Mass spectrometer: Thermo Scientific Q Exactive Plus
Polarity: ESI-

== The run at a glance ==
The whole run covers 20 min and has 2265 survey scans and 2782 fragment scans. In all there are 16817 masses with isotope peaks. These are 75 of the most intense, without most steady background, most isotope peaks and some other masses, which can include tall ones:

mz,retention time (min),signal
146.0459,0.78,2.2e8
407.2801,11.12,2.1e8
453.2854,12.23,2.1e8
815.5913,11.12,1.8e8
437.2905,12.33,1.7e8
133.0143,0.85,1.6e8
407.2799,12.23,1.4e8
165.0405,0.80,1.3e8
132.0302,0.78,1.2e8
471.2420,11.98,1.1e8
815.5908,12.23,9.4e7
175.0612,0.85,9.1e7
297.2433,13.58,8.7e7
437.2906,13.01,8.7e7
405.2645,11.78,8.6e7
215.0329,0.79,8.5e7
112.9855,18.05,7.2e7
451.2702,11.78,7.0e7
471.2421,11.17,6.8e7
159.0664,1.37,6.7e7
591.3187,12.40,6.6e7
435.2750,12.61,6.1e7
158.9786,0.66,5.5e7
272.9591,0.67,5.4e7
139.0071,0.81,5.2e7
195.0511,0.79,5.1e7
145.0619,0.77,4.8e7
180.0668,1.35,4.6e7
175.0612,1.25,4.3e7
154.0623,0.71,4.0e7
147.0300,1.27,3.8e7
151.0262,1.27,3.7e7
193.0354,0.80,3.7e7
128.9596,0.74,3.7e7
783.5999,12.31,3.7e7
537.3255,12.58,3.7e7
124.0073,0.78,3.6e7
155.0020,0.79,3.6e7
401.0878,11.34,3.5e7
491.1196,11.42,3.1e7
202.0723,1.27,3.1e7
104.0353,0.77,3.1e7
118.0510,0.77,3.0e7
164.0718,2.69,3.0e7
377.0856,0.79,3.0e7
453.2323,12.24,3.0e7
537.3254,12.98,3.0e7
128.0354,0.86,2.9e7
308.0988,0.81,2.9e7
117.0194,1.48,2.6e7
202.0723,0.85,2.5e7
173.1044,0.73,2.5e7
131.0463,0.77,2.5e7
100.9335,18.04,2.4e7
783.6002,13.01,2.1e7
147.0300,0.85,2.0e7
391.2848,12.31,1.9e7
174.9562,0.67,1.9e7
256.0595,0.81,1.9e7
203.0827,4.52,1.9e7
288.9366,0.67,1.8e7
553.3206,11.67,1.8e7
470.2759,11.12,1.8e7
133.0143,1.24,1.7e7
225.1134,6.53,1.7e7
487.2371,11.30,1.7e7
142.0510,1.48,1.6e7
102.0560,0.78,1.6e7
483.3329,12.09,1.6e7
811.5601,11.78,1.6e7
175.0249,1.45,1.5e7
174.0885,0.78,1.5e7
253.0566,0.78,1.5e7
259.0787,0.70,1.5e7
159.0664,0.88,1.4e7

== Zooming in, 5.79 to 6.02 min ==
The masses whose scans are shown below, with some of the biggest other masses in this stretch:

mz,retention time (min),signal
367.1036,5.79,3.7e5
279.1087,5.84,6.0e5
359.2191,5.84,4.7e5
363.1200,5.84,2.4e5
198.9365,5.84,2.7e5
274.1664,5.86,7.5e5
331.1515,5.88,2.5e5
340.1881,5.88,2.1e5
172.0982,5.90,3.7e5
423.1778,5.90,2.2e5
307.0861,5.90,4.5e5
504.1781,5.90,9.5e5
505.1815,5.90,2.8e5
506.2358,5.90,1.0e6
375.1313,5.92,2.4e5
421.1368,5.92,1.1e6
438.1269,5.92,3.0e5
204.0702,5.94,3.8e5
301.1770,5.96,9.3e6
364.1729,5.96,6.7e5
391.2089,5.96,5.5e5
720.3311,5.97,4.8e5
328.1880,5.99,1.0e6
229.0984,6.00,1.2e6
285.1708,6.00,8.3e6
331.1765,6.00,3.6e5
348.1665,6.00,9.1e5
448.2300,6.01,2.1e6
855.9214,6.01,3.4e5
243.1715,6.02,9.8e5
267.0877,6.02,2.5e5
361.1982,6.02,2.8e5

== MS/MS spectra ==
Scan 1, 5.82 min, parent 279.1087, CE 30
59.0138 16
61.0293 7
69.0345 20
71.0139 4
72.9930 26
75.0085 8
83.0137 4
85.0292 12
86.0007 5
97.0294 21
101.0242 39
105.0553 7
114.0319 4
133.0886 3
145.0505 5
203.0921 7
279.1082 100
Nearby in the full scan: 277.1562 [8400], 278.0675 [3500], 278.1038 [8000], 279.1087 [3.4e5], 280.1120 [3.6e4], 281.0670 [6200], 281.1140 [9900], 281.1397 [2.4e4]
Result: The ion is C11H19O8-.
Fragment ions:
  59.0138 C2H3O2-
  61.0293 C2H5O2-
  69.0345 C4H5O-
  71.0139 C3H3O2-
  72.9930 C2HO3-
  75.0085 C2H3O3-
  83.0137 C4H3O2-
  85.0292 C4H5O2-
  97.0294 C5H5O2-
  101.0242 C4H5O3-
  105.0553 C4H9O3-
  145.0505 C6H9O4-
  203.0921 C9H15O5- (loss of C2H4O3)
  279.1082 C11H19O8- precursor

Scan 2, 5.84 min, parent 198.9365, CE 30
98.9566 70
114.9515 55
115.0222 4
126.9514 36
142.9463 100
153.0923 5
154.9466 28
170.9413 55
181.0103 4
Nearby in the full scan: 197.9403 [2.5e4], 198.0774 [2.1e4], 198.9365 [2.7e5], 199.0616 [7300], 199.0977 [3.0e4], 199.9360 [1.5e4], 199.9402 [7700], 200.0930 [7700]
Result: Likely inorganic or metal-containing ion.

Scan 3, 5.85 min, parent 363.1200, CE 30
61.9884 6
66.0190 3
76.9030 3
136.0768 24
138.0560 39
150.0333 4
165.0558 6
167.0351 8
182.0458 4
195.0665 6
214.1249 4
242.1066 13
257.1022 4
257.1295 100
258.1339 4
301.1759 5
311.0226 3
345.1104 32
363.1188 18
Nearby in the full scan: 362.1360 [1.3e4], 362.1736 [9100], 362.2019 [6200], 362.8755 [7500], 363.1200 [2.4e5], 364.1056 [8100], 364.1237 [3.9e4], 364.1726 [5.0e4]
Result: Ion formula probably C17H19N2O7-.
Fragment ions:
  136.0768 C8H10NO-
  138.0560 C7H8NO2-
  165.0558 C9H9O3-
  167.0351 C8H7O4-
  182.0458 C8H8NO4-
  195.0665 C10H11O4-
  242.1066 C14H14N2O2-•
  257.1295 C15H17N2O2-
  363.1188 C17H19N2O7- precursor

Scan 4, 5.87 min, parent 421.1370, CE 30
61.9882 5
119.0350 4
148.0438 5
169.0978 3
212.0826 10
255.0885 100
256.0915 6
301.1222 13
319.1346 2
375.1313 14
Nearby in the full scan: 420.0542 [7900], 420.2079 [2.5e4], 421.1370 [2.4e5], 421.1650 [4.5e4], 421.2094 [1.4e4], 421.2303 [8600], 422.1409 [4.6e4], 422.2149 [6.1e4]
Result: The ion is C18H21N4O8-. Likely class: Pteridines and derivatives.
Fragment ions:
  212.0826 C12H10N3O-
  255.0885 C13H11N4O2-
  375.1313 C17H19N4O6- (loss of CH2O2)

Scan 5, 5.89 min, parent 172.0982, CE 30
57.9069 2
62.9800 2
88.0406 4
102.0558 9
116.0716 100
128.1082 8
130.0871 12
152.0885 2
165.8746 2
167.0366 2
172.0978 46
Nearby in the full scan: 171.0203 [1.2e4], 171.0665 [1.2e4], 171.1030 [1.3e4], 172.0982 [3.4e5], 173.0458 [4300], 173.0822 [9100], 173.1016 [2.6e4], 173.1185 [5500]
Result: Ion C8H14NO3-, likely [M-H]- of C8H15NO3; structure open.
Possible structures for C8H15NO3 [M-H]- (probability):
  32% 3-methyl-2-(propanoylamino)butanoic acid, CCC(=O)NC(C(=O)O)C(C)C
  68% other
Fragment ions:
  88.0406 C3H6NO2- (loss of C5H8O)
  102.0558 C4H8NO2- (loss of C4H6O)
  116.0716 C5H10NO2- (loss of C3H4O)
  128.1082 C7H14NO- (loss of CO2)
  130.0871 C6H12NO2- (loss of C2H2O)
  172.0978 C8H14NO3- precursor

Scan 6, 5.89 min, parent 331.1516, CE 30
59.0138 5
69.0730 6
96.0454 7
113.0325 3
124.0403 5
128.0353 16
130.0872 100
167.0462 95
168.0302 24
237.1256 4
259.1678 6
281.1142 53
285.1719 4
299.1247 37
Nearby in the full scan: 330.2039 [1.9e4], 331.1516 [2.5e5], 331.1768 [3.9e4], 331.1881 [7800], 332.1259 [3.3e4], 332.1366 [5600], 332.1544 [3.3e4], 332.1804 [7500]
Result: Ion formula probably C14H23N2O7-.
Fragment ions:
  59.0138 C2H3O2-
  96.0454 C5H6NO-
  124.0403 C6H6NO2-
  128.0353 C5H6NO3-
  130.0872 C6H12NO2-
  167.0462 C7H7N2O3-
  168.0302 C7H6NO4-
  281.1142 C13H17N2O5-
  299.1247 C13H19N2O6- (loss of CH4O)

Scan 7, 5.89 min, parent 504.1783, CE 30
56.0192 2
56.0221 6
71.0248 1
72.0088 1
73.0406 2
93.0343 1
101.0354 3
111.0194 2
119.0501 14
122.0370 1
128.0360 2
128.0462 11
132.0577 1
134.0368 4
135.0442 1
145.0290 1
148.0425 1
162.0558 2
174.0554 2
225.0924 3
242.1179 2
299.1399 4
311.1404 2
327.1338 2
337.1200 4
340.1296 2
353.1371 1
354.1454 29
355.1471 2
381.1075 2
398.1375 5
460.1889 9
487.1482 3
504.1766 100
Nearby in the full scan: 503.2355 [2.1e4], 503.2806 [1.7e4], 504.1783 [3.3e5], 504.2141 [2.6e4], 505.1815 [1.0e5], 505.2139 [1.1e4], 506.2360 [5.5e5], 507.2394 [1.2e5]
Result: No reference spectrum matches. Tentative formulas, best first: C27H26N3O7- 0.85. Top candidate: [M-H]- of C27H27N3O7. Assuming C27H26N3O7-: assigned product ions: 460.1889 C26H26N3O5-, 354.1454 C19H20N3O4-, 340.1296 C18H18N3O4-, 337.1200 C19H17N2O4-, 327.1338 C18H19N2O4-, 311.1404 C18H19N2O3-, 299.1399 C17H19N2O3-, 242.1179 C15H16NO2-, 225.0924 C15H13O2-, 174.0554 C10H8NO2-, 162.0558 C9H8NO2-, 128.0462 C4H6N3O2-, 128.0360 C5H6NO3-, 119.0501 C8H7O-, 111.0194 C4H3N2O2-, 101.0354 C3H5N2O2-, 93.0343 C6H5O-, 73.0406 C2H5N2O-. Losses from the precursor: CO2 to 460.1889.

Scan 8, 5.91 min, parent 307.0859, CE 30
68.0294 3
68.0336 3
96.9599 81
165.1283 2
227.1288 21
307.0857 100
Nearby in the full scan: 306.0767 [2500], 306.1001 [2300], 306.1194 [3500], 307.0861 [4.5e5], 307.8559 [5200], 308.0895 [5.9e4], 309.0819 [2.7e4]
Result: Ion C12H19O7S-, likely [M-H]- of C12H20O7S; structure open.
Fragment ions:
  96.9599 HO4S-
  227.1288 C12H19O4- (loss of SO3)
  307.0857 C12H19O7S- precursor

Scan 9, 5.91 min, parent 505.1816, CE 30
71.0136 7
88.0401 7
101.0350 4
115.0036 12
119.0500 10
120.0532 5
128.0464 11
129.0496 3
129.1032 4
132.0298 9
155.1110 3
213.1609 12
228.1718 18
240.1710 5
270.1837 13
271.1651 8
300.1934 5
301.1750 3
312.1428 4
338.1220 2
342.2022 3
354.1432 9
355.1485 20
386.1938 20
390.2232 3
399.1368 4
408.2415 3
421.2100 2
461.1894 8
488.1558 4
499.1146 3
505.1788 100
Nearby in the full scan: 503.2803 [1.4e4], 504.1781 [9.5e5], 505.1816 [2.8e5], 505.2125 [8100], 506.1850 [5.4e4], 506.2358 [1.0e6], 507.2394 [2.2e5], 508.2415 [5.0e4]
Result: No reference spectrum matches. Formula: undetermined.

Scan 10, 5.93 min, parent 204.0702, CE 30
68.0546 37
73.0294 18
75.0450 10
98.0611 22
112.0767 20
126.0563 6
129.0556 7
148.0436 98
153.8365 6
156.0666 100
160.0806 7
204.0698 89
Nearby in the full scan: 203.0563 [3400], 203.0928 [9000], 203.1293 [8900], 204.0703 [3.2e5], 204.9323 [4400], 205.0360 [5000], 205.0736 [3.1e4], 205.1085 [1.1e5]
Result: The ion is C8H14NO3S-. Likely class: Carboxylic acids and derivatives.
Fragment ions:
  73.0294 C3H5O2-
  75.0450 C3H7O2-
  98.0611 C5H8NO-
  112.0767 C6H10NO- (loss of C2H4O2S)
  126.0563 C6H8NO2- (loss of C2H6OS)
  129.0556 C6H9O3- (loss of C2H5NS)
  148.0436 C5H10NO2S- (loss of C3H4O)
  156.0666 C7H10NO3- (loss of CH4S)
  160.0806 C7H14NOS- (loss of CO2)
  204.0698 C8H14NO3S- precursor

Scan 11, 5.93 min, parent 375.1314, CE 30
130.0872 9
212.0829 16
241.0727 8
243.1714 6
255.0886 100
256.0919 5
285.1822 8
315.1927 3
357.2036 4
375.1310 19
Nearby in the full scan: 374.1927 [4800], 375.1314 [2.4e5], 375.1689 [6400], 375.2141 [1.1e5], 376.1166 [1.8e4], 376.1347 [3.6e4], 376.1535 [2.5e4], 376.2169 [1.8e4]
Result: Appears at about the same time as scan 4, and together they fit one molecule, C17H20N4O6, as [M+HCOO]- there and [M-H]- here. Putatively Riboflavin (C17H20N4O6, [M-H]-): Cc1cc2nc3c(O)nc(=O)nc-3n(CC(O)C(O)C(O)CO)c2cc1C.
Fragment ions:
  212.0829 C12H10N3O-
  241.0727 C12H9N4O2- (*n1c2nc(=O)nc(O)c-2nc2cc(C)c(C)cc21)
  255.0886 C13H11N4O2- (*Cn1c2nc(=O)nc(O)c-2nc2cc(C)c(C)cc21)
  375.1310 C17H19N4O6- precursor

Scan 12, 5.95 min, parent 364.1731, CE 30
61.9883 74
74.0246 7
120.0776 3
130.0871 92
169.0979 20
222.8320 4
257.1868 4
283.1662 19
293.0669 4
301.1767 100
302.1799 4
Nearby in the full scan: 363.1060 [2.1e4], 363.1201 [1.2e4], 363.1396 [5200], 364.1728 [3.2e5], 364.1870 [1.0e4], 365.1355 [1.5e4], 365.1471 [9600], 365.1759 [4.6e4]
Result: Ion formula probably C14H26N3O8-.
Fragment ions:
  74.0246 C2H4NO2-
  130.0871 C6H12NO2-
  169.0979 C8H13N2O2-

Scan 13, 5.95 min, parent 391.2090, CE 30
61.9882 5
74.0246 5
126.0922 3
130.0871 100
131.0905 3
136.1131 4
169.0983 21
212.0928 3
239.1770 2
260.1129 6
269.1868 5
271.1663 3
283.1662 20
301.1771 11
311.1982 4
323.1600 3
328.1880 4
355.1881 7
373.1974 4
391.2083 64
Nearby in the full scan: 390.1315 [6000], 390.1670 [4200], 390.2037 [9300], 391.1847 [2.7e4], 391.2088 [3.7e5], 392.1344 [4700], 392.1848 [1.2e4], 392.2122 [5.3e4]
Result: The ion is C17H31N2O8-. Likely class: Carboxylic acids and derivatives.
Fragment ions:
  74.0246 C2H4NO2-
  130.0871 C6H12NO2-
  169.0983 C8H13N2O2-
  260.1129 C11H18NO6-
  269.1868 C14H25N2O3-
  283.1662 C14H23N2O4-
  301.1771 C14H25N2O5- (loss of C3H6O3)
  311.1982 C16H27N2O4- (loss of CH4O4)
  355.1881 C17H27N2O6- (loss of 2 H2O)
  373.1974 C17H29N2O7- (loss of H2O)
  391.2083 C17H31N2O8- precursor

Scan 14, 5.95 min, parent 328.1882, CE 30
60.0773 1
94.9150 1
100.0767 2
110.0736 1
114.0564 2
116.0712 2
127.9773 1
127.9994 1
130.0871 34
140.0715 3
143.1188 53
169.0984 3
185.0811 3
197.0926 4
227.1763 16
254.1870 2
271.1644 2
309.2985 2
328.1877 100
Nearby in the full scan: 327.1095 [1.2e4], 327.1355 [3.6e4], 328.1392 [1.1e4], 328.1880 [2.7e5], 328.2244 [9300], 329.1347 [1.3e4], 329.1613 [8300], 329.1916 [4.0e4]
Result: The ion is C15H26N3O5-.
Fragment ions:
  130.0871 C6H12NO2-
  140.0715 C7H10NO2-
  143.1188 C7H15N2O-
  169.0984 C8H13N2O2-
  185.0811 C9H13O4-
  197.0926 C9H13N2O3-
  227.1763 C12H23N2O2-
  254.1870 C13H24N3O2- (loss of C2H2O3)
  328.1877 C15H26N3O5- precursor

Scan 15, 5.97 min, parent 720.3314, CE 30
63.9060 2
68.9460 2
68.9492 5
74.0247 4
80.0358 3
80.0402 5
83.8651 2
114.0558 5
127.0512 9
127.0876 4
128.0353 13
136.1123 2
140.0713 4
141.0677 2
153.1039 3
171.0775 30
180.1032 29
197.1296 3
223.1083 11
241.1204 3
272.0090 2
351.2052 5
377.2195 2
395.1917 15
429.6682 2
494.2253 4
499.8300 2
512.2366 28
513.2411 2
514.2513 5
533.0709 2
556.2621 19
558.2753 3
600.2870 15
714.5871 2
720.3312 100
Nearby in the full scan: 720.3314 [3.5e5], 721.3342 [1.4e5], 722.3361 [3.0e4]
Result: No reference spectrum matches. Formula: undetermined.

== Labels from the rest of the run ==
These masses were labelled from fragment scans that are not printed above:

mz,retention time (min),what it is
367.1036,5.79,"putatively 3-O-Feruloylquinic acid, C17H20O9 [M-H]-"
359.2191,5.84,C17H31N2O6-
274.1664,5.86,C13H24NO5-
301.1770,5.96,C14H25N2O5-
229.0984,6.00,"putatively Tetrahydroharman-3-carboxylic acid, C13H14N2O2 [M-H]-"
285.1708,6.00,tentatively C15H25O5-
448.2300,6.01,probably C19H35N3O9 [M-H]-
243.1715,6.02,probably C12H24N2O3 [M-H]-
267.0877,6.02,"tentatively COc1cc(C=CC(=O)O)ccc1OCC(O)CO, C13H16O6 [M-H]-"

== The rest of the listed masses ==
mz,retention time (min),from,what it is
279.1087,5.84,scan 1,C11H19O8-
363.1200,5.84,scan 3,tentatively C17H19N2O7-
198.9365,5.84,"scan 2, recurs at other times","probably an inorganic or metal-containing ion (perhaps background, or a peak's tail)"
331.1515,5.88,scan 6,tentatively C14H23N2O7-
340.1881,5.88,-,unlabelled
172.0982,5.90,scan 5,probably C8H15NO3 [M-H]-
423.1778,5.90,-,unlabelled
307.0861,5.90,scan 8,probably C12H20O7S [M-H]-
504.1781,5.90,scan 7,unlabelled
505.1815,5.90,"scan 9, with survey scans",probably an isotope peak of 504.1781
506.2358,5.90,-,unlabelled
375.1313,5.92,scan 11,"putatively Riboflavin, C17H20N4O6 [M-H]-"
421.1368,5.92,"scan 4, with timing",probably [M+HCOO]- of the molecule that gives 375.1313 (putatively Riboflavin)
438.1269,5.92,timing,probably [M+NO3]- of the molecule that gives 375.1313 (putatively Riboflavin)
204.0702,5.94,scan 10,C8H14NO3S-
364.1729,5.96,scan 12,tentatively C14H26N3O8-
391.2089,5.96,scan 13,C17H31N2O8-
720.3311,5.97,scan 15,unlabelled
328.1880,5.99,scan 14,C15H26N3O5-
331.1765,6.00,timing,probably [M+HCOO]- of the molecule that gives 285.1708 (tentatively C15H26O5)
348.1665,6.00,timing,probably [M+NO3]- of the molecule that gives 285.1708 (tentatively C15H26O5)
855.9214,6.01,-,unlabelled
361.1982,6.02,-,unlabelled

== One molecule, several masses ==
- At 5.92 min, 3 masses probably come from one molecule, putatively Riboflavin (C17H20N4O6): 375.1313 [M-H]-, 421.1368 [M+HCOO]- and 438.1269 [M+NO3]-.
- At 6.00 min, 3 masses probably come from one molecule, C15H26O5: 285.1708 [M-H]-, 331.1765 [M+HCOO]- and 348.1665 [M+NO3]-.